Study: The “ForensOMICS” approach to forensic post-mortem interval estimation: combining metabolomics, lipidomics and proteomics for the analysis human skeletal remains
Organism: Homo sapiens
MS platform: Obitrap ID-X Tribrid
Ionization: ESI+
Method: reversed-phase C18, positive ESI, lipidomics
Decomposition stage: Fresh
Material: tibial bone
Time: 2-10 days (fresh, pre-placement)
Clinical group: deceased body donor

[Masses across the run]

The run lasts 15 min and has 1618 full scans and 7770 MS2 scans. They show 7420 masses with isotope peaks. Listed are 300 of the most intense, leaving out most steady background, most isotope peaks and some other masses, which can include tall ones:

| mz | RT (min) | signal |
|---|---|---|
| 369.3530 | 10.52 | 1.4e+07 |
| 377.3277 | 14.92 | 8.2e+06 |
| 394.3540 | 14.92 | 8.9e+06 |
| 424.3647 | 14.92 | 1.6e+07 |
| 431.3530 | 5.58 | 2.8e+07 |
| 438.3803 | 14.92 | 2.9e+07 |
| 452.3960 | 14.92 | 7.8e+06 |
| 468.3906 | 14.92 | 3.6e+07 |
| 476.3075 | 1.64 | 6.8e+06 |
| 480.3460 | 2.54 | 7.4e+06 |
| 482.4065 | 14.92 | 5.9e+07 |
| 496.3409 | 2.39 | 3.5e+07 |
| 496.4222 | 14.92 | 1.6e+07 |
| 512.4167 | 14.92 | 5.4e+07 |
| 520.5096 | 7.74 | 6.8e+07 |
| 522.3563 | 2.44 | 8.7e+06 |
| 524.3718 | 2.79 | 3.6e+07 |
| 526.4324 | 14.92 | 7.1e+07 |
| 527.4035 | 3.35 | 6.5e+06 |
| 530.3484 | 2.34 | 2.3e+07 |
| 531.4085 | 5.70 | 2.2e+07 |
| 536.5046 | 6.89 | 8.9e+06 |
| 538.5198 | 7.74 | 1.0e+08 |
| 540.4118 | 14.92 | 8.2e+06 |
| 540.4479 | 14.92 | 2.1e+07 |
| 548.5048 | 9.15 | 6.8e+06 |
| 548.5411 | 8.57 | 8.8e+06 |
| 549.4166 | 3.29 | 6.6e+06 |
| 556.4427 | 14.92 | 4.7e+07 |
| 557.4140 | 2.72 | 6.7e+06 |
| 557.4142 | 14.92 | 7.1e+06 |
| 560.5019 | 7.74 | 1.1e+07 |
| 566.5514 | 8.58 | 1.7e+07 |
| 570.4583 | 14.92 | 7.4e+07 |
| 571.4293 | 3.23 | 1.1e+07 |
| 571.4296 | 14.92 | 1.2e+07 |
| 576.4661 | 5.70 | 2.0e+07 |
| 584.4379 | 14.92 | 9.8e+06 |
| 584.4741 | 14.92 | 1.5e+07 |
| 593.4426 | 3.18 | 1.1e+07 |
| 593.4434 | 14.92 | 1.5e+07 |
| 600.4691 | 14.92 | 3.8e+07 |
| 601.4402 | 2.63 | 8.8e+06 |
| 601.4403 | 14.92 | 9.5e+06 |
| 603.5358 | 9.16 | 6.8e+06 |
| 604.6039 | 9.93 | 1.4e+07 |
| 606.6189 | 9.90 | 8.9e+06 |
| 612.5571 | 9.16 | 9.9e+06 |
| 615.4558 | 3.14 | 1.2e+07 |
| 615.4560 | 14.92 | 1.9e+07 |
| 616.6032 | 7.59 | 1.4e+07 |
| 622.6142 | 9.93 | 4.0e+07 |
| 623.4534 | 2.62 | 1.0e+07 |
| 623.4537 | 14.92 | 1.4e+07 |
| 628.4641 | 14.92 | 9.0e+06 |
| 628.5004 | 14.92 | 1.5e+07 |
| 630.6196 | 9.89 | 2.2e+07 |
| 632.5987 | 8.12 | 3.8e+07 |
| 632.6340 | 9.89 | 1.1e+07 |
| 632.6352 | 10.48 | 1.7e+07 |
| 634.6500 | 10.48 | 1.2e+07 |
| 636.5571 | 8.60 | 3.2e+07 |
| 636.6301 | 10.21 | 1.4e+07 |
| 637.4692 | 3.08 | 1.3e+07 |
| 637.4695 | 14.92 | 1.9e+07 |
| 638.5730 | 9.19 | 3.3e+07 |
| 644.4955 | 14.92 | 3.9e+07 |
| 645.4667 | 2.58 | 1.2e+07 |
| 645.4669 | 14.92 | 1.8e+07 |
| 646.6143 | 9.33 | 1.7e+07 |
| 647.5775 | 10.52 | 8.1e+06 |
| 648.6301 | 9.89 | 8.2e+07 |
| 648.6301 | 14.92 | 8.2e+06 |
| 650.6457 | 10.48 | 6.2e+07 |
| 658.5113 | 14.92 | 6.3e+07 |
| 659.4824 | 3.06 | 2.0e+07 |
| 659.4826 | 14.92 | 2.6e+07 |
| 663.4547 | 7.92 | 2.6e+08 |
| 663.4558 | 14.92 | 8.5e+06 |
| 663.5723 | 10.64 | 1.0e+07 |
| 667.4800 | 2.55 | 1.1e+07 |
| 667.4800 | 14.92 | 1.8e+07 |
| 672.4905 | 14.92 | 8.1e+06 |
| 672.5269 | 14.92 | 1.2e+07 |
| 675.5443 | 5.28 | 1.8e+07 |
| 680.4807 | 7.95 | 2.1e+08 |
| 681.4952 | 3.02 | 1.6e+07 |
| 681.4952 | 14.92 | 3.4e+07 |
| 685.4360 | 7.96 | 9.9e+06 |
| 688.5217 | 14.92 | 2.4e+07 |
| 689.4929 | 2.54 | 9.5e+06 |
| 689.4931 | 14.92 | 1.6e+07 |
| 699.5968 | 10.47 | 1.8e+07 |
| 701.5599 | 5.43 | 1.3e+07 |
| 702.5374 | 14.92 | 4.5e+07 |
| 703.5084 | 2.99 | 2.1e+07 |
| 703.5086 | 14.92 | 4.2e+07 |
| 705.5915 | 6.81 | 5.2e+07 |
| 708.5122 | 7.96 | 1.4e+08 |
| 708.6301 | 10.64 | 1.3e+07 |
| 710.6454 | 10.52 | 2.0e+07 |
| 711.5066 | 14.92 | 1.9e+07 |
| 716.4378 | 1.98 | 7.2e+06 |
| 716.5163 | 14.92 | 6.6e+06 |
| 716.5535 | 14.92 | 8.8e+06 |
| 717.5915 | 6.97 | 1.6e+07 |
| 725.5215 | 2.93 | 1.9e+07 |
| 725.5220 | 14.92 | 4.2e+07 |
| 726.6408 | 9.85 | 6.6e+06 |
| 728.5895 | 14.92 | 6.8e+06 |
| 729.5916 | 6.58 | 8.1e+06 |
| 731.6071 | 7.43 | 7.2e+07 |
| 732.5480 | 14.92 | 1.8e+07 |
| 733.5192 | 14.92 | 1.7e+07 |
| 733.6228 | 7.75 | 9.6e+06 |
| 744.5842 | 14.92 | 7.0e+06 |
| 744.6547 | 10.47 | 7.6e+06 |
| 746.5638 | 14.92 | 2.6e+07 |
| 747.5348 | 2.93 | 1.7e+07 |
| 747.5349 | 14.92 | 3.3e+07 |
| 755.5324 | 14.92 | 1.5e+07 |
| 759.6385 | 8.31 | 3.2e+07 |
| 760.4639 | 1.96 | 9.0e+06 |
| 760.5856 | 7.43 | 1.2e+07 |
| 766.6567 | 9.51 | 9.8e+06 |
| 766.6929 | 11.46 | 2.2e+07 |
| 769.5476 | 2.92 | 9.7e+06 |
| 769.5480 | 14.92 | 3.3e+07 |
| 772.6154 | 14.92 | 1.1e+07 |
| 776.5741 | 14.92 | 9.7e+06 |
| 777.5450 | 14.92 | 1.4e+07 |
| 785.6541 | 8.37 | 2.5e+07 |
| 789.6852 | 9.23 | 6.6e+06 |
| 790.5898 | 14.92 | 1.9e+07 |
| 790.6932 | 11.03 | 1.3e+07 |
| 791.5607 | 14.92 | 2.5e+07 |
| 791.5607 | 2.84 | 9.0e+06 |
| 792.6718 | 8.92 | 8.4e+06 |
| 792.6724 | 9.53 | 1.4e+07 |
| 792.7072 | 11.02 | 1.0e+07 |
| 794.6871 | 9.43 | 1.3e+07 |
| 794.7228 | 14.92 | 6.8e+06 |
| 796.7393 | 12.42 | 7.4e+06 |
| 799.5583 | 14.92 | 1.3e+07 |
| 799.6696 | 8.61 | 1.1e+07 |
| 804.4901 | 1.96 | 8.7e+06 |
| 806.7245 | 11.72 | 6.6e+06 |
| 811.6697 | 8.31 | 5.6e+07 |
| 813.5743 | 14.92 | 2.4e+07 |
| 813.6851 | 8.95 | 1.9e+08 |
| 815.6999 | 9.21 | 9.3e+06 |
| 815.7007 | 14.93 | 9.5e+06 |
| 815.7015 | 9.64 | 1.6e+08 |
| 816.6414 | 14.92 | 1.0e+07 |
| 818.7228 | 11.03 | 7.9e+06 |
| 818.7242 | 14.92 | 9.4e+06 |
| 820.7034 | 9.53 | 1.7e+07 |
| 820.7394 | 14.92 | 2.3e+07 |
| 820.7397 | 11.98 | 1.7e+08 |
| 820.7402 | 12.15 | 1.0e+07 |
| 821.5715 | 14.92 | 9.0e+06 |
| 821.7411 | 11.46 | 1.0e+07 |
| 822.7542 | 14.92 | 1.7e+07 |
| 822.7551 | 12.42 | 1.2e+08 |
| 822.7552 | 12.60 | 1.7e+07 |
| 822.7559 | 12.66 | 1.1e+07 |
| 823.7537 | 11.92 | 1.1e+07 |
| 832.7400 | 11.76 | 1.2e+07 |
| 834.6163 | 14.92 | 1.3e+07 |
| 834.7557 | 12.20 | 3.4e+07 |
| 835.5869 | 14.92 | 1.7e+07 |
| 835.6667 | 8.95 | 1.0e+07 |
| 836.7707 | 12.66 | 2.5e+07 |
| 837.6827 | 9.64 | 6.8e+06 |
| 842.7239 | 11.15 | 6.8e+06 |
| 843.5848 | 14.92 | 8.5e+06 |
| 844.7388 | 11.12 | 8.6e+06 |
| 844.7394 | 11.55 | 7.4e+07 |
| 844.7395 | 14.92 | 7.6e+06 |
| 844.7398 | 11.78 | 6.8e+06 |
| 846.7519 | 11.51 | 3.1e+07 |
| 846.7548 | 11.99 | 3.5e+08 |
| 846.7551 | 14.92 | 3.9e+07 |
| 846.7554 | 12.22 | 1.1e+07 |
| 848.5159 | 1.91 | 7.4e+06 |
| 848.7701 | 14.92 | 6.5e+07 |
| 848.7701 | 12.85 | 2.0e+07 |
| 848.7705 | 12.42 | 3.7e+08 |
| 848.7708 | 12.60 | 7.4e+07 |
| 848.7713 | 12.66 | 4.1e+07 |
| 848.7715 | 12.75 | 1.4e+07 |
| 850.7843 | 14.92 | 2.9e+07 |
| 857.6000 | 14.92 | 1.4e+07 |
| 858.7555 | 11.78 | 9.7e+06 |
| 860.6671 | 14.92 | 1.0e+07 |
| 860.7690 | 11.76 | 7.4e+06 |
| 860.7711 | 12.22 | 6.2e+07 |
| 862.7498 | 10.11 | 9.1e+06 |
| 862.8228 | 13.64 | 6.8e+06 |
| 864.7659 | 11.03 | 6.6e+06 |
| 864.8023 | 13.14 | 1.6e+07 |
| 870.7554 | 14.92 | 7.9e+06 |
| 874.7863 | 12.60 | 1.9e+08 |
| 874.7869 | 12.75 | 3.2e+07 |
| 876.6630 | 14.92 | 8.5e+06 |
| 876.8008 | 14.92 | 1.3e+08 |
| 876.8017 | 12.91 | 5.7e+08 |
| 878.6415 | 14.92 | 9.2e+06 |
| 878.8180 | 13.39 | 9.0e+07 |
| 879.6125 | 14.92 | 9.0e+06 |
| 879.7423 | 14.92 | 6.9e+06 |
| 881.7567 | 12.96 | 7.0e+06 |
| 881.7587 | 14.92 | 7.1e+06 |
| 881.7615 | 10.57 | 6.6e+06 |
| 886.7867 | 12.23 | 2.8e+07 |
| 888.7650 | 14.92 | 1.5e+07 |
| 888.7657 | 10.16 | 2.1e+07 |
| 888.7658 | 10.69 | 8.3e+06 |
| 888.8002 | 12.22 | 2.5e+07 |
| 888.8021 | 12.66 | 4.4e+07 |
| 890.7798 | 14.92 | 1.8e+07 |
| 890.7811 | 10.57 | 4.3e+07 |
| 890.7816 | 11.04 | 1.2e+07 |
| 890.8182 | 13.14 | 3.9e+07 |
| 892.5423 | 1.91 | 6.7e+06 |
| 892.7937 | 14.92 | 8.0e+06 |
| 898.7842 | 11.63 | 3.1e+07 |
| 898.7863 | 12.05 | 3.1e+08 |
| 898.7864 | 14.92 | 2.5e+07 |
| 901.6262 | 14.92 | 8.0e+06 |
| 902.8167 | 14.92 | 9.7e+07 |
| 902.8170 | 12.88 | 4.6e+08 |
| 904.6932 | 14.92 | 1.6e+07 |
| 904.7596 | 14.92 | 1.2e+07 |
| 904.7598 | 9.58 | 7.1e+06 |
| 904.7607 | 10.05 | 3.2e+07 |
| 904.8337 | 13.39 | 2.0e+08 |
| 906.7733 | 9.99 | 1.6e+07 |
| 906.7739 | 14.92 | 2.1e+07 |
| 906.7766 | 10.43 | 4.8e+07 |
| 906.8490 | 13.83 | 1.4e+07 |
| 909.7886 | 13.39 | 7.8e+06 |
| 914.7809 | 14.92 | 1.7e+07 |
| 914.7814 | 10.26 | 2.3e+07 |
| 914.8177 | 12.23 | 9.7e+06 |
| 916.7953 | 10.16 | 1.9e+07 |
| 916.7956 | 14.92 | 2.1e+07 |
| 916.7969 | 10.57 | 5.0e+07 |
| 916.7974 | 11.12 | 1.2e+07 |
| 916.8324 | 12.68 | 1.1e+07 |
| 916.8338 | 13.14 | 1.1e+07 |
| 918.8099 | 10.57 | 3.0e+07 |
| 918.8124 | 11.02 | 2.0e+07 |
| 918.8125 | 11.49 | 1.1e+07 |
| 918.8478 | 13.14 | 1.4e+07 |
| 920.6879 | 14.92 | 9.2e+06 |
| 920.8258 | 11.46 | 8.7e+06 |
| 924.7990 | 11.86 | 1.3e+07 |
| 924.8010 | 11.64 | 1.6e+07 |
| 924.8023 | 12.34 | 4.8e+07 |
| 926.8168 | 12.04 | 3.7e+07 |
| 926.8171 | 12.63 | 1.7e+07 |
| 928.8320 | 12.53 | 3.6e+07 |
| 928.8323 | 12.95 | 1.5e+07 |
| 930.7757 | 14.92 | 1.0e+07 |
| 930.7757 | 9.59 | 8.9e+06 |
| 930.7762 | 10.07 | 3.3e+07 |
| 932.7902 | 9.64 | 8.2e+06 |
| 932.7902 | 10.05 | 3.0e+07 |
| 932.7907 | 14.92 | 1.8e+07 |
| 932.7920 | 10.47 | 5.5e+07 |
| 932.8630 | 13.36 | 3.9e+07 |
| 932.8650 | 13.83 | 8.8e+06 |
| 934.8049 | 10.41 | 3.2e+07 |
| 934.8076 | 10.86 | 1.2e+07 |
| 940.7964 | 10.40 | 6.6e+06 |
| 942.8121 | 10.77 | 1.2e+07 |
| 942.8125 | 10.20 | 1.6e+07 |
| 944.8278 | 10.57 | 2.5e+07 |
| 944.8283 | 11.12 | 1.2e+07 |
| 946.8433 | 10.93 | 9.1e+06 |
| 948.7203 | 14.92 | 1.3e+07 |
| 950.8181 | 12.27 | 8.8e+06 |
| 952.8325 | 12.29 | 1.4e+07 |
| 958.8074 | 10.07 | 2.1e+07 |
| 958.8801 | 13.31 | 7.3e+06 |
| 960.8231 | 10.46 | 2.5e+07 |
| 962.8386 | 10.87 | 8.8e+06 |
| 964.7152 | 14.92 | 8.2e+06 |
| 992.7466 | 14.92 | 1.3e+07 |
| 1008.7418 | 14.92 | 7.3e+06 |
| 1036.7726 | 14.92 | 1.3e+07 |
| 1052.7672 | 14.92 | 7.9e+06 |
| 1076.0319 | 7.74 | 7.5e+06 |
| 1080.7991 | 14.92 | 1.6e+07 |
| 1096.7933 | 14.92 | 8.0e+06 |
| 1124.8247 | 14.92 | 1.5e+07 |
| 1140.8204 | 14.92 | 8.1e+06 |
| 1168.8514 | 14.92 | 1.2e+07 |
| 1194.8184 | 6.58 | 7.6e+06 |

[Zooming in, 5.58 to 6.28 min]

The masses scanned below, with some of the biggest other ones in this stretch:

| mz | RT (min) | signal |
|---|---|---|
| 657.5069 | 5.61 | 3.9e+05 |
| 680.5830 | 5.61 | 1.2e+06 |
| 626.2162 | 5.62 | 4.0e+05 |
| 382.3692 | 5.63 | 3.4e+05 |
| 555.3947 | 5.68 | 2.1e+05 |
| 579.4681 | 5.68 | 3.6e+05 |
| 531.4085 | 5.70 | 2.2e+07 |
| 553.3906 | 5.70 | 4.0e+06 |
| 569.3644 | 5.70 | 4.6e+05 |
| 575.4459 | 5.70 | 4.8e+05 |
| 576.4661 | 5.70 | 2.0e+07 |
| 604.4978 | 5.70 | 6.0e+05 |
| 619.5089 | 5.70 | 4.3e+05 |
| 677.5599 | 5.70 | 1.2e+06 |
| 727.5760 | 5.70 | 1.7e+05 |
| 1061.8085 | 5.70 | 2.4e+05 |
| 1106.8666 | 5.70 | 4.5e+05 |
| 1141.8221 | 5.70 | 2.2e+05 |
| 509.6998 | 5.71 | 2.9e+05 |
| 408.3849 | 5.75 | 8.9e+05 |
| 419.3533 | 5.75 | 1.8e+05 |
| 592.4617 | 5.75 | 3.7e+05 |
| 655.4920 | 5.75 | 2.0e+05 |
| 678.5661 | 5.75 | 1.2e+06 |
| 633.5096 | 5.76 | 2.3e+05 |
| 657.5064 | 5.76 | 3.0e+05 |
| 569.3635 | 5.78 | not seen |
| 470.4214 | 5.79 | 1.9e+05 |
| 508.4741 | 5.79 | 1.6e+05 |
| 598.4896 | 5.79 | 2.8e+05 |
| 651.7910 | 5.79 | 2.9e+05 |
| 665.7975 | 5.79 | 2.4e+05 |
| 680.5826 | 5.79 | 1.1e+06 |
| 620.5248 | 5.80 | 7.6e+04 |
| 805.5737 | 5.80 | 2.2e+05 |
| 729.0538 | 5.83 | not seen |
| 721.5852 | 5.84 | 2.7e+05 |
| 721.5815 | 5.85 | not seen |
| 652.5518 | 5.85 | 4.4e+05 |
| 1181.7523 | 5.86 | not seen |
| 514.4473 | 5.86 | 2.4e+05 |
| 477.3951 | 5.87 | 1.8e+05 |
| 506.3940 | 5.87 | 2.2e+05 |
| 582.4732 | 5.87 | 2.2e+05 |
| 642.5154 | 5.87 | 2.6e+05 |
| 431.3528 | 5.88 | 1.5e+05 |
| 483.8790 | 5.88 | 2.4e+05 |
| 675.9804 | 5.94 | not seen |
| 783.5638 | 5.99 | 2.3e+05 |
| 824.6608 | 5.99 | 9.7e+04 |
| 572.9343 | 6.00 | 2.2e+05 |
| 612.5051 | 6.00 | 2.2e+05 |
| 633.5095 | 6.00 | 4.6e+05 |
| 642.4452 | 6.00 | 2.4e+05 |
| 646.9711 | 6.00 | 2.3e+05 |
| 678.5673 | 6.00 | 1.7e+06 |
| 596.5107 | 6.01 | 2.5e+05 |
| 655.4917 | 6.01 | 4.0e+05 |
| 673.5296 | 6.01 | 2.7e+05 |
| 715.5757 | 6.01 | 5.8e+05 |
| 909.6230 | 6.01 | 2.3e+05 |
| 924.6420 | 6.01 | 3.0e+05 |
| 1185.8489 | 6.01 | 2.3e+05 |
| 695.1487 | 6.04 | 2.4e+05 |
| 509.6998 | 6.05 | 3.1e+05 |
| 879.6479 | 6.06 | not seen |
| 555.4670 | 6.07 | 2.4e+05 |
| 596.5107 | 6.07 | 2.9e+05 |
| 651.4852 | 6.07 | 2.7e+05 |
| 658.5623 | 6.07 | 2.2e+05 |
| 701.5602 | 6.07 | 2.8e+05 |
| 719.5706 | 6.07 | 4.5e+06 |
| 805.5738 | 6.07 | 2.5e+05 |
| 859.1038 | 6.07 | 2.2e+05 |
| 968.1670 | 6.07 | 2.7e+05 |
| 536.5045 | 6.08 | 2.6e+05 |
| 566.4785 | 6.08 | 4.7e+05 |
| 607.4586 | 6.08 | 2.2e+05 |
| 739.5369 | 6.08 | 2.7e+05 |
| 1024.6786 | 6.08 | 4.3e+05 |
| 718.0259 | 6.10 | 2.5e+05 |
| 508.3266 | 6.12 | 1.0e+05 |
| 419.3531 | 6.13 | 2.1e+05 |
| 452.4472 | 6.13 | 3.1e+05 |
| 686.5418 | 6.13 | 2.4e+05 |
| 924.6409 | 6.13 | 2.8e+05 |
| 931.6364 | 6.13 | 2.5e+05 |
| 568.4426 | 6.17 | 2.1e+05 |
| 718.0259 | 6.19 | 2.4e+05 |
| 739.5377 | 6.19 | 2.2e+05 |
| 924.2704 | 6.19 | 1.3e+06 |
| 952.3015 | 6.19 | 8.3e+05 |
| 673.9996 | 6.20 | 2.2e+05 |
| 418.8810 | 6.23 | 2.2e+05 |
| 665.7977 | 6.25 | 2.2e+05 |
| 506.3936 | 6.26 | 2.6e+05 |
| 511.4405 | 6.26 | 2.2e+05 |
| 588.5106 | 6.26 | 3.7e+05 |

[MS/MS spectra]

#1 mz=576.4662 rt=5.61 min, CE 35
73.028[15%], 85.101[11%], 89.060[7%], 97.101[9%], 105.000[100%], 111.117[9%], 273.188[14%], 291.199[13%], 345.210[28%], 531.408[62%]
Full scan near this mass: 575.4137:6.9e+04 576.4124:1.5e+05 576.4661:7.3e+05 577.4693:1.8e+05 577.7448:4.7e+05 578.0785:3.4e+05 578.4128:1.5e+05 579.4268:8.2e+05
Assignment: Ion C32H66NO5S+, likely [M+NH4]+ of C32H62O5S; structure open. Confidence 0.94. Likely class: Carboxylic acids and derivatives.
Fragment ions: 531.408 = C30H59O5S+ loss of C2H7N | 291.199 = C15H31O3S+ | 273.188 = C15H29O2S+ | 111.117 = C8H15+ | 105.000 = C3H5O2S+ | 97.101 = C7H13+ | 85.101 = C6H13+ | 73.028 = C3H5O2+

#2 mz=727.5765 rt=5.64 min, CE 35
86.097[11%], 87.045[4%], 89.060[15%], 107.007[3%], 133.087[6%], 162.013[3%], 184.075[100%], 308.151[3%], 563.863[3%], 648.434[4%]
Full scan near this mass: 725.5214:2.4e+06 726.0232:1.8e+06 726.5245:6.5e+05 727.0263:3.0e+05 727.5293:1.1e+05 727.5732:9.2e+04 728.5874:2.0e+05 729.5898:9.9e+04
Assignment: Small ions: 89.060 C4H9O2+, 86.097 C5H12N+. Commonly read as 89.060 (polyethylene glycol unit), though other structures fit. The spectrum may be mixed.

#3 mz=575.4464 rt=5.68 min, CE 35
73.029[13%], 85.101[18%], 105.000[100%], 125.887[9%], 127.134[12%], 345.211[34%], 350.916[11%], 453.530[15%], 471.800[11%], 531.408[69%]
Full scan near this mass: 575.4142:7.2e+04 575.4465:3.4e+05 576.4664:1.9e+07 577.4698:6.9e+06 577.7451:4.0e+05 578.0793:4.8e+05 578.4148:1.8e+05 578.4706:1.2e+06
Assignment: Small ions: 85.101 C6H13+, 73.029 C3H5O2+.

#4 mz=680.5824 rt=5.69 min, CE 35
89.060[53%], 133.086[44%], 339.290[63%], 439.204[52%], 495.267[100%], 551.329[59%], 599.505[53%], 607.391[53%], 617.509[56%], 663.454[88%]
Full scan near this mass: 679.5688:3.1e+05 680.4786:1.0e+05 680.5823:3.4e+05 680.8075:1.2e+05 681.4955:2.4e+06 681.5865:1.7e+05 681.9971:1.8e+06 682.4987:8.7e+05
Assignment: Small ions: 89.060 C4H9O2+. Commonly read as 89.060 (polyethylene glycol unit), though other structures fit.

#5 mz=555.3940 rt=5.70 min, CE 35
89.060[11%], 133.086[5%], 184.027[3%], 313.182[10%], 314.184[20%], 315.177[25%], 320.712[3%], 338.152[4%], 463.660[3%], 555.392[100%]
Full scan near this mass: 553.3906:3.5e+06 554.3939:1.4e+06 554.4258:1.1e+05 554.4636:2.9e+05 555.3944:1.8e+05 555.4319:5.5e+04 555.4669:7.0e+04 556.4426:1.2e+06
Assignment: Small ions: 89.060 C4H9O2+. Commonly read as 89.060 (polyethylene glycol unit), though other structures fit.

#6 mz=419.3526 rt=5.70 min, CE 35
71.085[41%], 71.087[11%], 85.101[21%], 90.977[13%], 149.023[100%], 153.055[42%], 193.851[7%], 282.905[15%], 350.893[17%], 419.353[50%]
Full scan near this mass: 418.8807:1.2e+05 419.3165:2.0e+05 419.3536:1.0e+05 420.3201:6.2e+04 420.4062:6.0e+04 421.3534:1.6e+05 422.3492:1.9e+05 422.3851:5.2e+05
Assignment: Ion formula probably C27H47O3+. This scan alone may not settle the call. The spectrum may be mixed.

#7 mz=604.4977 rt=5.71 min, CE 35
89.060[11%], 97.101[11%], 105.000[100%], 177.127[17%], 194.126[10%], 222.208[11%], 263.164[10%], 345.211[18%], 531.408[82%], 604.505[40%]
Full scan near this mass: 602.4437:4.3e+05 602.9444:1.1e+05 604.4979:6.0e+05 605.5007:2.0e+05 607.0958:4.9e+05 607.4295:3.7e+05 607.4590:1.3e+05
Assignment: Formula candidates: C34H70NO5S+ 0.34. Small ions: 97.101 C7H13+, 89.060 C4H9O2+.

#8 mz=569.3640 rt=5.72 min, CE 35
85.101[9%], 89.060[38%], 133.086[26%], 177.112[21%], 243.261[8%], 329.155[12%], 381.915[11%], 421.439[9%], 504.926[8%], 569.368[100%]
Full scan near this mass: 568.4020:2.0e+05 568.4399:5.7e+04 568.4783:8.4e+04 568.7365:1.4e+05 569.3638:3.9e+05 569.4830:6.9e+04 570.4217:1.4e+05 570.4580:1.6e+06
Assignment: Small ions: 89.060 C4H9O2+, 85.101 C6H13+. Commonly read as 89.060 (polyethylene glycol unit), though other structures fit.

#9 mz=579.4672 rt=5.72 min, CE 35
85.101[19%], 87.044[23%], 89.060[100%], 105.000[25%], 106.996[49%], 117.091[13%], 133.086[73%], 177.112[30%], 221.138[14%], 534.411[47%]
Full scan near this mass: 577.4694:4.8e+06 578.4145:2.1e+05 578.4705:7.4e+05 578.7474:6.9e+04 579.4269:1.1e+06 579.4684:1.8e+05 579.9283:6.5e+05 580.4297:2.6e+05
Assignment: Small ions: 117.091 C6H13O2+, 89.060 C4H9O2+, 87.044 C4H7O2+, 85.101 C6H13+. Commonly read as 89.060 (polyethylene glycol unit), though other structures fit. The spectrum may be mixed.

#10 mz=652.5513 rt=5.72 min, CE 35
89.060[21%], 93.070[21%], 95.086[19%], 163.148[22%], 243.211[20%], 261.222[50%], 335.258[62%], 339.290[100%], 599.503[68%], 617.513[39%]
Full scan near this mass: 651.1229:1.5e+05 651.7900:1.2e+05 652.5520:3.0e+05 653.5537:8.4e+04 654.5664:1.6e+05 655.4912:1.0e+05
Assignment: Ion formula probably C39H74NO6+.
Fragment ions: 617.513 = C39H69O5+ loss of H2O + NH3 | 599.503 = C39H67O4+ loss of 2 H2O + NH3 | 339.290 = C21H39O3+ | 335.258 = C21H35O3+ | 261.222 = C18H29O+ | 243.211 = C18H27+ | 163.148 = C12H19+ | 95.086 = C7H11+ | 93.070 = C7H9+

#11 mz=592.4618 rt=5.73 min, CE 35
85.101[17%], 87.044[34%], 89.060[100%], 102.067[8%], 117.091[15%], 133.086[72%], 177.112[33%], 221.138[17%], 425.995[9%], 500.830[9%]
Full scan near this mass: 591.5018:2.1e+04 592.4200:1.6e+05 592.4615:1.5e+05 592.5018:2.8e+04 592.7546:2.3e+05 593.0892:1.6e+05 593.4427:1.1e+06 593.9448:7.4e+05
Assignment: Small ions: 117.091 C6H13O2+, 89.060 C4H9O2+, 87.044 C4H7O2+, 85.101 C6H13+. Commonly read as 89.060 (polyethylene glycol unit), though other structures fit. The spectrum may be mixed.

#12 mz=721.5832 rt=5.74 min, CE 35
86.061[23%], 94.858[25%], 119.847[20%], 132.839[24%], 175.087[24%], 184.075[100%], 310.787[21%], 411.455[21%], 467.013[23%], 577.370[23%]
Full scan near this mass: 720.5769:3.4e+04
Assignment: Ion formula probably C39H82N2O7P+. This scan alone may not settle the call.

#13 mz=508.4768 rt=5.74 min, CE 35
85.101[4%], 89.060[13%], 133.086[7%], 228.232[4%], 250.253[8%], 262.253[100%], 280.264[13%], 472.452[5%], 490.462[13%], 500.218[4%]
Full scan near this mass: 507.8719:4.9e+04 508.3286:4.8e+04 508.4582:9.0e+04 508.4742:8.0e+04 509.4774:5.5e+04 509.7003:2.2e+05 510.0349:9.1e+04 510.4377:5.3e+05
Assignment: Small ions: 89.060 C4H9O2+. The spectrum may be mixed.

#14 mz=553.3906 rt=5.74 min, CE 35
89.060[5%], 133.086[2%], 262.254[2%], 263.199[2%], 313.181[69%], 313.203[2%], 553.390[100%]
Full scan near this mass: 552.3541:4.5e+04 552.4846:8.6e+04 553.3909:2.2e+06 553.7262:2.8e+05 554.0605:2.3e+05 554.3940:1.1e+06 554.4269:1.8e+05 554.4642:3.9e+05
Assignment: Ion formula probably C30H58NaO5S+. Another ion of the same compound would help confirm this. Confidence 0.80.
Fragment ions: 553.390 = C30H58NaO5S+ (precursor) | 313.181 = C15H30NaO3S+

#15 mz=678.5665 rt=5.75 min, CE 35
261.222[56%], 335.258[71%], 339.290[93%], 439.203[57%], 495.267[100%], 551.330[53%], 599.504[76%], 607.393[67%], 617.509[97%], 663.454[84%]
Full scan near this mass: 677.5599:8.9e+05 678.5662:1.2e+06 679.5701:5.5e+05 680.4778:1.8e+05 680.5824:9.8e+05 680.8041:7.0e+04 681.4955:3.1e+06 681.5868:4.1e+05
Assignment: Ion formula C41H76NO6+; adduct and structure open.

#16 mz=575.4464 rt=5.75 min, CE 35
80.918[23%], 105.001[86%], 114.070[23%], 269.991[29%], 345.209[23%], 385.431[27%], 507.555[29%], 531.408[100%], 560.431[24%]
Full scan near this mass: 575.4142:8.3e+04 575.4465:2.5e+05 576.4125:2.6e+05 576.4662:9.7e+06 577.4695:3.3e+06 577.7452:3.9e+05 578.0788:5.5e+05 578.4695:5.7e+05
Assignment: Ion formula probably C27H63N2O10+. Another ion of the same compound would help confirm this.

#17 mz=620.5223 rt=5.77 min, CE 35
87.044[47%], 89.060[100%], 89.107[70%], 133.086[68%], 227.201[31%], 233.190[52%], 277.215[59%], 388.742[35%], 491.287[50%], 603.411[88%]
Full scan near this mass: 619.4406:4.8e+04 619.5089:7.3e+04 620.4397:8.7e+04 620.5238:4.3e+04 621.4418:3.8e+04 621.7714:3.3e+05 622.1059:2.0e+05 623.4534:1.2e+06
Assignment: Small ions: 89.107 C4H13N2+, 89.060 C4H9O2+, 87.044 C4H7O2+. Commonly read as 89.060 (polyethylene glycol unit), though other structures fit. The spectrum may be mixed.

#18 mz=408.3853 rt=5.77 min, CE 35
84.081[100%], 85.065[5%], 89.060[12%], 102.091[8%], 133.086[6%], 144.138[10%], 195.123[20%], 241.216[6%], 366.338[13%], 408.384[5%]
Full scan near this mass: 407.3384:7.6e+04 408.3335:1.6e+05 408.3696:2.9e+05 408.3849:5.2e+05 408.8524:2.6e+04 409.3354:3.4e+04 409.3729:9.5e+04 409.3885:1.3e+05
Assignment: Formula candidates: C26H50NO2+ 0.20. Losses from the precursor: C3H6 to 366.338. Small ions: 144.138 C8H18NO+, 102.091 C5H12NO+, 89.060 C4H9O2+, 85.065 C5H9O+, 84.081 C5H10N+. Commonly read as 84.081 (lysine or pipecolate immonium), though other structures fit.

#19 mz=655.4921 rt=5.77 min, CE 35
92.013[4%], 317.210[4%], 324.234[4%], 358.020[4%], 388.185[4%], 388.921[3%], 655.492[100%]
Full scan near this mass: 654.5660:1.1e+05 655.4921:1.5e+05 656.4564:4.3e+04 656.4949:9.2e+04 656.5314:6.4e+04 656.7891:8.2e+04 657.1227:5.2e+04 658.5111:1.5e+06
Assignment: Ion formula probably C39H68NaO6+. This scan alone may not settle the call.

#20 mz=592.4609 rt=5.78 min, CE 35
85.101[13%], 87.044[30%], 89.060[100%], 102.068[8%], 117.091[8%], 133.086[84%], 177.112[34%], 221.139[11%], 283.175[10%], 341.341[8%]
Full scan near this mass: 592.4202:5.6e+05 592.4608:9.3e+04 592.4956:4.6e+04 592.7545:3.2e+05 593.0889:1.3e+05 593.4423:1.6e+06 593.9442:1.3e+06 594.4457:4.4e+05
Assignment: Small ions: 117.091 C6H13O2+, 89.060 C4H9O2+, 87.044 C4H7O2+, 85.101 C6H13+. Commonly read as 89.060 (polyethylene glycol unit), though other structures fit. The spectrum may be mixed.

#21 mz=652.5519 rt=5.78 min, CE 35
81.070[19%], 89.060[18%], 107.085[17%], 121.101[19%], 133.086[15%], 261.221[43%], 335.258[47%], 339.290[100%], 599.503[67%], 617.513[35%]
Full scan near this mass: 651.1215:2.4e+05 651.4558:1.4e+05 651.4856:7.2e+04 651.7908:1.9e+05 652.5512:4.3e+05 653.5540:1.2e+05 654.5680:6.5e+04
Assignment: Ion formula probably C39H74NO6+.
Fragment ions: 617.513 = C39H69O5+ loss of H2O + NH3 | 599.503 = C39H67O4+ loss of 2 H2O + NH3 | 339.290 = C21H39O3+ | 335.258 = C21H35O3+ | 261.221 = C18H29O+ | 121.101 = C9H13+ | 107.085 = C8H11+ | 81.070 = C6H9+

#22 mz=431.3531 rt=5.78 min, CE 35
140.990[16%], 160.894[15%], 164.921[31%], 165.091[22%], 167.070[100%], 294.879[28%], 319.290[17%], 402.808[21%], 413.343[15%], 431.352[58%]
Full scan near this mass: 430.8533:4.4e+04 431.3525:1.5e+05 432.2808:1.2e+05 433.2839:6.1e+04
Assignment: Ion formula C28H47O3+; adduct and structure open. This scan alone may not settle the call.

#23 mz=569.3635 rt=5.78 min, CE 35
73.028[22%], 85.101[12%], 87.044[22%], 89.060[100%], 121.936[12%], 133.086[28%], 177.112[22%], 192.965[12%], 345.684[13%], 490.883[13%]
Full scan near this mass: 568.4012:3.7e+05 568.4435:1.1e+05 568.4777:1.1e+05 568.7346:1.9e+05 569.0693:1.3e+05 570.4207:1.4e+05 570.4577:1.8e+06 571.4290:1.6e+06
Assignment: Small ions: 89.060 C4H9O2+, 87.044 C4H7O2+, 85.101 C6H13+, 73.028 C3H5O2+. Commonly read as 89.060 (polyethylene glycol unit), though other structures fit.

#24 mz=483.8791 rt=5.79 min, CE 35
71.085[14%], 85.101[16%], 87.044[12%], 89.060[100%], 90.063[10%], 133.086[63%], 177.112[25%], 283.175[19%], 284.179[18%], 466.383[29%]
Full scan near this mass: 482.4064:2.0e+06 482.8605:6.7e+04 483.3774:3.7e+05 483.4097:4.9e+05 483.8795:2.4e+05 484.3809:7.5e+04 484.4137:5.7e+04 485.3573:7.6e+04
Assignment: Small ions: 89.060 C4H9O2+, 87.044 C4H7O2+, 85.101 C6H13+, 71.085 C5H11+. Commonly read as 89.060 (polyethylene glycol unit), though other structures fit. The spectrum may be mixed.

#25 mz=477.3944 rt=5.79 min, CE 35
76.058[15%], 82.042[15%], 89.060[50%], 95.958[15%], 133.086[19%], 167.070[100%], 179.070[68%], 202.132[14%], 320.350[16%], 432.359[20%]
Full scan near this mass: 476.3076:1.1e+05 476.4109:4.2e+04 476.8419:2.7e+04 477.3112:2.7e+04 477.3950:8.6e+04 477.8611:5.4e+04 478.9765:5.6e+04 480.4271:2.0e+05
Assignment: Ion formula probably C30H53O4+. Confidence 0.73. The spectrum may be mixed.
Fragment ions: 432.359 = C28H48O3+• | 179.070 = C10H11O3+ | 167.070 = C9H11O3+

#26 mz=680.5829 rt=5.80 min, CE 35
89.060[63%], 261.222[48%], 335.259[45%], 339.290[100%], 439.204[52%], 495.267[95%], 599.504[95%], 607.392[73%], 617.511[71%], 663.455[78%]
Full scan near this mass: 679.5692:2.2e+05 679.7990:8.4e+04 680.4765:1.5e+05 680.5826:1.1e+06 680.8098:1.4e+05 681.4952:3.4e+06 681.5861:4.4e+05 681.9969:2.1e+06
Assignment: Ion C41H78NO6+, likely [M+NH4]+ of C41H74O6; structure open. Confidence 0.78.
Fragment ions: 599.504 = C39H67O4+ | 339.290 = C21H39O3+ | 335.259 = C21H35O3+ | 261.222 = C18H29O+

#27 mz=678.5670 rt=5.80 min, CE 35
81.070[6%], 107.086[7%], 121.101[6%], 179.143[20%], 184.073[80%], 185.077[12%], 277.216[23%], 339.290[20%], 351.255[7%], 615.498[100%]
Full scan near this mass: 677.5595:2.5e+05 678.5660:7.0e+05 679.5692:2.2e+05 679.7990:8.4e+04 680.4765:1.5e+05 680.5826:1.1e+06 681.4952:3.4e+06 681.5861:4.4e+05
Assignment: Small ions: 121.101 C9H13+, 107.086 C8H11+, 81.070 C6H9+.

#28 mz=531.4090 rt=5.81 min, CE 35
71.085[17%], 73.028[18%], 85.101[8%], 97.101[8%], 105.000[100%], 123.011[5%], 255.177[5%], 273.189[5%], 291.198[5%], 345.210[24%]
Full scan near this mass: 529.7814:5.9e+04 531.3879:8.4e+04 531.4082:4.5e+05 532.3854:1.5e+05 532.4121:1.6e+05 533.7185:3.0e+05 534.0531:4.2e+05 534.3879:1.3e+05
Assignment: This mass peaks at the same time as that of scan 1, whose fragments include this mass, so it may be a piece formed before the scan. Going by this scan only: C30H58O5S, [M+H]+: CCCCCCCCCCCCOC(=O)CCSCCC(=O)OCCCCCCC(O)CCCCC or an isomer (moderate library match). The spectrum does not place double bonds or branches. (Organic acids and derivatives / Carboxylic acids and derivatives).
Fragment ions: 345.210 = C18H33O4S+ | 291.198 = C15H31O3S+ | 273.189 = C15H29O2S+ | 123.011 = C3H7O3S+ | 105.000 = C3H5O2S+ | 97.101 = C7H13+ | 85.101 = C6H13+ | 73.028 = C3H5O2+ | 71.085 = C5H11+

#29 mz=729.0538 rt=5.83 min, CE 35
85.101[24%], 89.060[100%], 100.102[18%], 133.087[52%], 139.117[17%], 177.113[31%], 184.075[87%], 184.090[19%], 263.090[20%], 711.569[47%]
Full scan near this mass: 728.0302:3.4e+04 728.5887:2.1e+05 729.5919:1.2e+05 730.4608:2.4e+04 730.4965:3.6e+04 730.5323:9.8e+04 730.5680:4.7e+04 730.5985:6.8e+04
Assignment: Small ions: 89.060 C4H9O2+, 85.101 C6H13+. Commonly read as 89.060 (polyethylene glycol unit), though other structures fit.

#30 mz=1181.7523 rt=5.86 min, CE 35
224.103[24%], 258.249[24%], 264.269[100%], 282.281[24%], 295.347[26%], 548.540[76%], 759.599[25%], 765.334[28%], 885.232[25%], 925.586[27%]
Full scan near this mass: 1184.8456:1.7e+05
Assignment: [M+H]+ of C59H108N2O21; a weak lead is GM3 d18:1/18:0, CCCCCCCCCCCCCC=CC(O)C(COC1OC(CO)C(OC2OC(CO)C(O)C(OC3(C(=O)O)CC(O)C(NC(C)=O)C(C(O)C(O)CO)O3)C2O)C(O)C1O)NC(=O)CCCCCCCCCCCCCCCCC or something close to it.

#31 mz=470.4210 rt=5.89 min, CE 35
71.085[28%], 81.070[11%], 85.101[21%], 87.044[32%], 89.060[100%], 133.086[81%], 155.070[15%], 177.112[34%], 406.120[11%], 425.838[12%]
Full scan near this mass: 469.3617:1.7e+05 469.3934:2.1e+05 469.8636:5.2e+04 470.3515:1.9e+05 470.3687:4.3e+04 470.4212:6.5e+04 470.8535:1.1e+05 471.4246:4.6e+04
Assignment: Small ions: 155.070 C8H11O3+, 89.060 C4H9O2+, 87.044 C4H7O2+, 85.101 C6H13+, 81.070 C6H9+, 71.085 C5H11+. Commonly read as 89.060 (polyethylene glycol unit), though other structures fit. The spectrum may be mixed.

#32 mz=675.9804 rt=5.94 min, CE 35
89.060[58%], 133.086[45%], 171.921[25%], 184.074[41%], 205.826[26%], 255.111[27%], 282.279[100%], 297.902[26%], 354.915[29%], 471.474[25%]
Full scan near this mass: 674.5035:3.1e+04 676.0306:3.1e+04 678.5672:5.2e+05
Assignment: Small ions: 89.060 C4H9O2+. Commonly read as 89.060 (polyethylene glycol unit), though other structures fit.

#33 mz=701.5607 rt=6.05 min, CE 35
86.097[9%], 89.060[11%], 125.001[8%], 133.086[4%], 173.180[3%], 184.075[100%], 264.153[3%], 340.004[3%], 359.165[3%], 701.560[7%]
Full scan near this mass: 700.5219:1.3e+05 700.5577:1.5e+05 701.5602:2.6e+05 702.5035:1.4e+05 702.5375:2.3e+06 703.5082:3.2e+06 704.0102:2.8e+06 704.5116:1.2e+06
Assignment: Level 3: SM 34:2;O2 | C39H77N2O6P | [M+H]+.
Fragment ions: 701.560 = C39H78N2O6P+ (precursor) | 184.075 = C12H10NO+ | 125.001 = C2H6O4P+ | 86.097 = C5H12N+

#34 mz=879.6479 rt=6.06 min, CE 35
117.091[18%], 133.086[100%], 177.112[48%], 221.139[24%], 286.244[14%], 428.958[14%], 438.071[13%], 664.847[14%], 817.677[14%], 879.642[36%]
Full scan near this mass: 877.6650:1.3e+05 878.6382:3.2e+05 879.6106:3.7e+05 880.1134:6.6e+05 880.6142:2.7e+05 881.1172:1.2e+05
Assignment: Small ions: 117.091 C6H13O2+.

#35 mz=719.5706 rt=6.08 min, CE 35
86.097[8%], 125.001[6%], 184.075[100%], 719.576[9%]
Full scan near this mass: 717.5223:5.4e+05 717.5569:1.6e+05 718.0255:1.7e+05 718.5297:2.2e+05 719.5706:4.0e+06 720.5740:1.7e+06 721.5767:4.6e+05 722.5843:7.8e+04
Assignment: Ion C39H80N2O7P+, likely [M+H]+ of C39H79N2O7P; structure open. Confidence 0.91.
Fragment ions: 719.576 = C39H80N2O7P+ (precursor) | 184.075 = C12H10NO+ | 125.001 = C2H6O4P+ | 86.097 = C5H12N+

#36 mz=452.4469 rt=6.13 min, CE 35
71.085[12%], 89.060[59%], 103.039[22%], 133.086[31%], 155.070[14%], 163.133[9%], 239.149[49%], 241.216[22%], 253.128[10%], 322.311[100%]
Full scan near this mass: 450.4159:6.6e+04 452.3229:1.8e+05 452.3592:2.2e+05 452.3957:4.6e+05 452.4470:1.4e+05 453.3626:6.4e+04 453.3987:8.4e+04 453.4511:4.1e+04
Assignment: Small ions: 163.133 C8H19O3+, 155.070 C8H11O3+, 103.039 C4H7O3+, 89.060 C4H9O2+, 71.085 C5H11+. Commonly read as 89.060 (polyethylene glycol unit), though other structures fit. The spectrum may be mixed.

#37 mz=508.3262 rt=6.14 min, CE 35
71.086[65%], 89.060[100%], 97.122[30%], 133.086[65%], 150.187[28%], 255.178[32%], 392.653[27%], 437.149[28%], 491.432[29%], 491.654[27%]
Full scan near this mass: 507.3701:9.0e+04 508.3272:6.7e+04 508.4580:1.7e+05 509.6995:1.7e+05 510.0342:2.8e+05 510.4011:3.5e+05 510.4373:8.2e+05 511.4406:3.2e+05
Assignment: Small ions: 89.060 C4H9O2+, 71.086 C5H11+. Commonly read as 89.060 (polyethylene glycol unit), though other structures fit. The spectrum may be mixed.

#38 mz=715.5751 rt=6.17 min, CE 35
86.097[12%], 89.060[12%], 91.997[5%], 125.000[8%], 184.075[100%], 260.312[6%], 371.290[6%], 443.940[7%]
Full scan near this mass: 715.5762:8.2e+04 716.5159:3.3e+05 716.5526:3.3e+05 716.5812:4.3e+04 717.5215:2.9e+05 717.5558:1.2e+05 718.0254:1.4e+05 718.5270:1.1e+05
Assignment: [M+H]+ of SM 35:2;O2, C40H79N2O6P (rule-based lipid annotation).
Fragment ions: 184.075 = C12H10NO+ | 125.000 = C2H6O4P+ | 86.097 = C5H12N+

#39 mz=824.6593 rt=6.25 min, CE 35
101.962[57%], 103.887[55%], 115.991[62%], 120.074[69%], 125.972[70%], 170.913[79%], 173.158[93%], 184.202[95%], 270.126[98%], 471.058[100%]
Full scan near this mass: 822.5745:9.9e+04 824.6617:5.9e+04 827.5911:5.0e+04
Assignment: Ion formula probably C48H90NO9+. This scan alone may not settle the call. Much of the strong signal is not assigned to this ion.

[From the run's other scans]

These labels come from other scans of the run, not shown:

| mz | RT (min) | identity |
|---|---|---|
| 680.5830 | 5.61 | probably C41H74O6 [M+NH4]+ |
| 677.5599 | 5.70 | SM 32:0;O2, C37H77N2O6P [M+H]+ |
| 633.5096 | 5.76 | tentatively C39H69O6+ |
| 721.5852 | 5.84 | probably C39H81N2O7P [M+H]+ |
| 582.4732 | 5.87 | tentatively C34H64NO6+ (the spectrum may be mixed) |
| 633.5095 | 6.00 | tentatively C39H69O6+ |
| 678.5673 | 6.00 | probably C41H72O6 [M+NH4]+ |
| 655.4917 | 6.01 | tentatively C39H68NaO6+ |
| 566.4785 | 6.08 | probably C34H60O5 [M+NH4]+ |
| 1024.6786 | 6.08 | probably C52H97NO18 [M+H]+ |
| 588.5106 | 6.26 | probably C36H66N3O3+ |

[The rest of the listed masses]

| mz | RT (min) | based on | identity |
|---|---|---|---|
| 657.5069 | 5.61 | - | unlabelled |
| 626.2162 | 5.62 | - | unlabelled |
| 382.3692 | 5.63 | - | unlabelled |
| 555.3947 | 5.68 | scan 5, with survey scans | probably an isotope peak of 553.3906 |
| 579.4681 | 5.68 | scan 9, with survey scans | probably an isotope peak of 576.4661 |
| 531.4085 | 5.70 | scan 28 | tentatively CCCCCCCCCCCCOC(=O)CCSCCC(=O)OCCCCCCC(O)CCCCC or an isomer, C30H58O5S [M+H]+, usually a lab contaminant |
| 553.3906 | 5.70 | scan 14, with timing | probably [M+Na]+ of the molecule that gives 531.4085 (tentatively CCCCCCCCCCCCOC(=O)CCSCCC(=O)OCCCCCCC(O)CCCCC or an isomer), usually a lab contaminant |
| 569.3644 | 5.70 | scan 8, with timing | probably [M+K]+ of the molecule that gives 531.4085 (tentatively CCCCCCCCCCCCOC(=O)CCSCCC(=O)OCCCCCCC(O)CCCCC or an isomer), usually a lab contaminant |
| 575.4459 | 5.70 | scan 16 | tentatively C27H63N2O10+ |
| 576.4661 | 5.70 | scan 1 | probably C32H62O5S [M+NH4]+ |
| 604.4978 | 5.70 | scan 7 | unlabelled |
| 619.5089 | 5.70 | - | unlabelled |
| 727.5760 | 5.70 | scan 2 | unlabelled |
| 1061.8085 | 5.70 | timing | probably [2M+H]+ of the molecule that gives 531.4085 (tentatively CCCCCCCCCCCCOC(=O)CCSCCC(=O)OCCCCCCC(O)CCCCC or an isomer), usually a lab contaminant |
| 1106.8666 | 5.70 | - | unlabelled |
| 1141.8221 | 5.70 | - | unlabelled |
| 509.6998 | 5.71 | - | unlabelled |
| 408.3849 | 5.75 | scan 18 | unlabelled |
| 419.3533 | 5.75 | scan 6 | tentatively C27H47O3+ (the spectrum may be mixed) |
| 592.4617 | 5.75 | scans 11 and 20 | unlabelled |
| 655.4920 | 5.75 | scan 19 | tentatively C39H68NaO6+ |
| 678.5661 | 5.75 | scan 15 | probably C41H76NO6+ |
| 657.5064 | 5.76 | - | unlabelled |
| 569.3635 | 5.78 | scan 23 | unlabelled |
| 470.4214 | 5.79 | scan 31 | unlabelled |
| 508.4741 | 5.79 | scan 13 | unlabelled |
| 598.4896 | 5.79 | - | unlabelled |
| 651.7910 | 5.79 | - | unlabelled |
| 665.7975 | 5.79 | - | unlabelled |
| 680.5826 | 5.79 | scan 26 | probably C41H74O6 [M+NH4]+ |
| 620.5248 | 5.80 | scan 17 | unlabelled |
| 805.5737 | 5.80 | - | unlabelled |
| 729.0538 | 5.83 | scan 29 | unlabelled |
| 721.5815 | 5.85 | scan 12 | tentatively C39H82N2O7P+ (not in the survey scan, so doubtful) |
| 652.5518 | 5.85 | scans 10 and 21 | tentatively C39H74NO6+ |
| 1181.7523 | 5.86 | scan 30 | tentatively GM3 d18:1/18:0 or an isomer, C59H108N2O21 [M+H]+ (not in the survey scan, so doubtful) |
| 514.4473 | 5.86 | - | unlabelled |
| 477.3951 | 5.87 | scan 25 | tentatively C30H53O4+ (the spectrum may be mixed) |
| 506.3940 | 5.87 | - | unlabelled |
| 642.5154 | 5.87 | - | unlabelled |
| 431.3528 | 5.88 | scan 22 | probably C28H47O3+ |
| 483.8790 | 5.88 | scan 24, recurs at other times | unlabelled (perhaps background, or a peak's tail) |
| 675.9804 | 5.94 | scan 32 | unlabelled |
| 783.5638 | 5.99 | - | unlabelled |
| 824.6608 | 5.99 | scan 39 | tentatively C48H90NO9+ (the spectrum may be mixed) |
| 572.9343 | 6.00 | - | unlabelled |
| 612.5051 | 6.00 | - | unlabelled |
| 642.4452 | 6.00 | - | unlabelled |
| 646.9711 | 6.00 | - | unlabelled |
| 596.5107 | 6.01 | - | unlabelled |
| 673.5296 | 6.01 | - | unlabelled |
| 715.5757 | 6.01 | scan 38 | SM 35:2;O2, C40H79N2O6P [M+H]+ |
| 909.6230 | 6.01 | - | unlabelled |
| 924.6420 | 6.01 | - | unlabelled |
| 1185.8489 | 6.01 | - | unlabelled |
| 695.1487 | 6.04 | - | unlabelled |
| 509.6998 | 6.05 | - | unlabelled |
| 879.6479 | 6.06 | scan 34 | unlabelled |
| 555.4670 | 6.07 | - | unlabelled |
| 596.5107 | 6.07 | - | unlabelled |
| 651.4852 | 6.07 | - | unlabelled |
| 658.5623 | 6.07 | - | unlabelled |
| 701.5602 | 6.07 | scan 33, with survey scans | probably an isotope peak of 700.5573, and not the ion that its scan alone suggests |
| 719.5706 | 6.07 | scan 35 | probably C39H79N2O7P [M+H]+ |
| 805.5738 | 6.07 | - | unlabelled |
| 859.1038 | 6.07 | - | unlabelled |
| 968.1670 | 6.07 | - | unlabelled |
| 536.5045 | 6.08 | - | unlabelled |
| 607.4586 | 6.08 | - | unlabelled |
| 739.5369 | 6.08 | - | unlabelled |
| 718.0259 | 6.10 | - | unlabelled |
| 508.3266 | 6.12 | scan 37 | unlabelled |
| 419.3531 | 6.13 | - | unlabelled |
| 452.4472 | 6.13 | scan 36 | unlabelled |
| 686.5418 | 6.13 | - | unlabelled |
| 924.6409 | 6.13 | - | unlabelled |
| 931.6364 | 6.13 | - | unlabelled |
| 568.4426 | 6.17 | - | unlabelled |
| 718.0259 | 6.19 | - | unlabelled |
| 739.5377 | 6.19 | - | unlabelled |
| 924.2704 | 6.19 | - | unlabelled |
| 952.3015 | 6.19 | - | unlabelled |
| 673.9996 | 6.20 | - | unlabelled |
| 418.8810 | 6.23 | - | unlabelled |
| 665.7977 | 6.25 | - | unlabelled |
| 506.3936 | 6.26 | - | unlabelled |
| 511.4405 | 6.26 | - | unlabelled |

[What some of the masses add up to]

- At 5.70 min, 4 masses probably come from one molecule, tentatively CCCCCCCCCCCCOC(=O)CCSCCC(=O)OCCCCCCC(O)CCCCC or an isomer (C30H58O5S), usually a lab contaminant: 531.4085 [M+H]+, 553.3906 [M+Na]+, 569.3644 [M+K]+ and 1061.8085 [2M+H]+.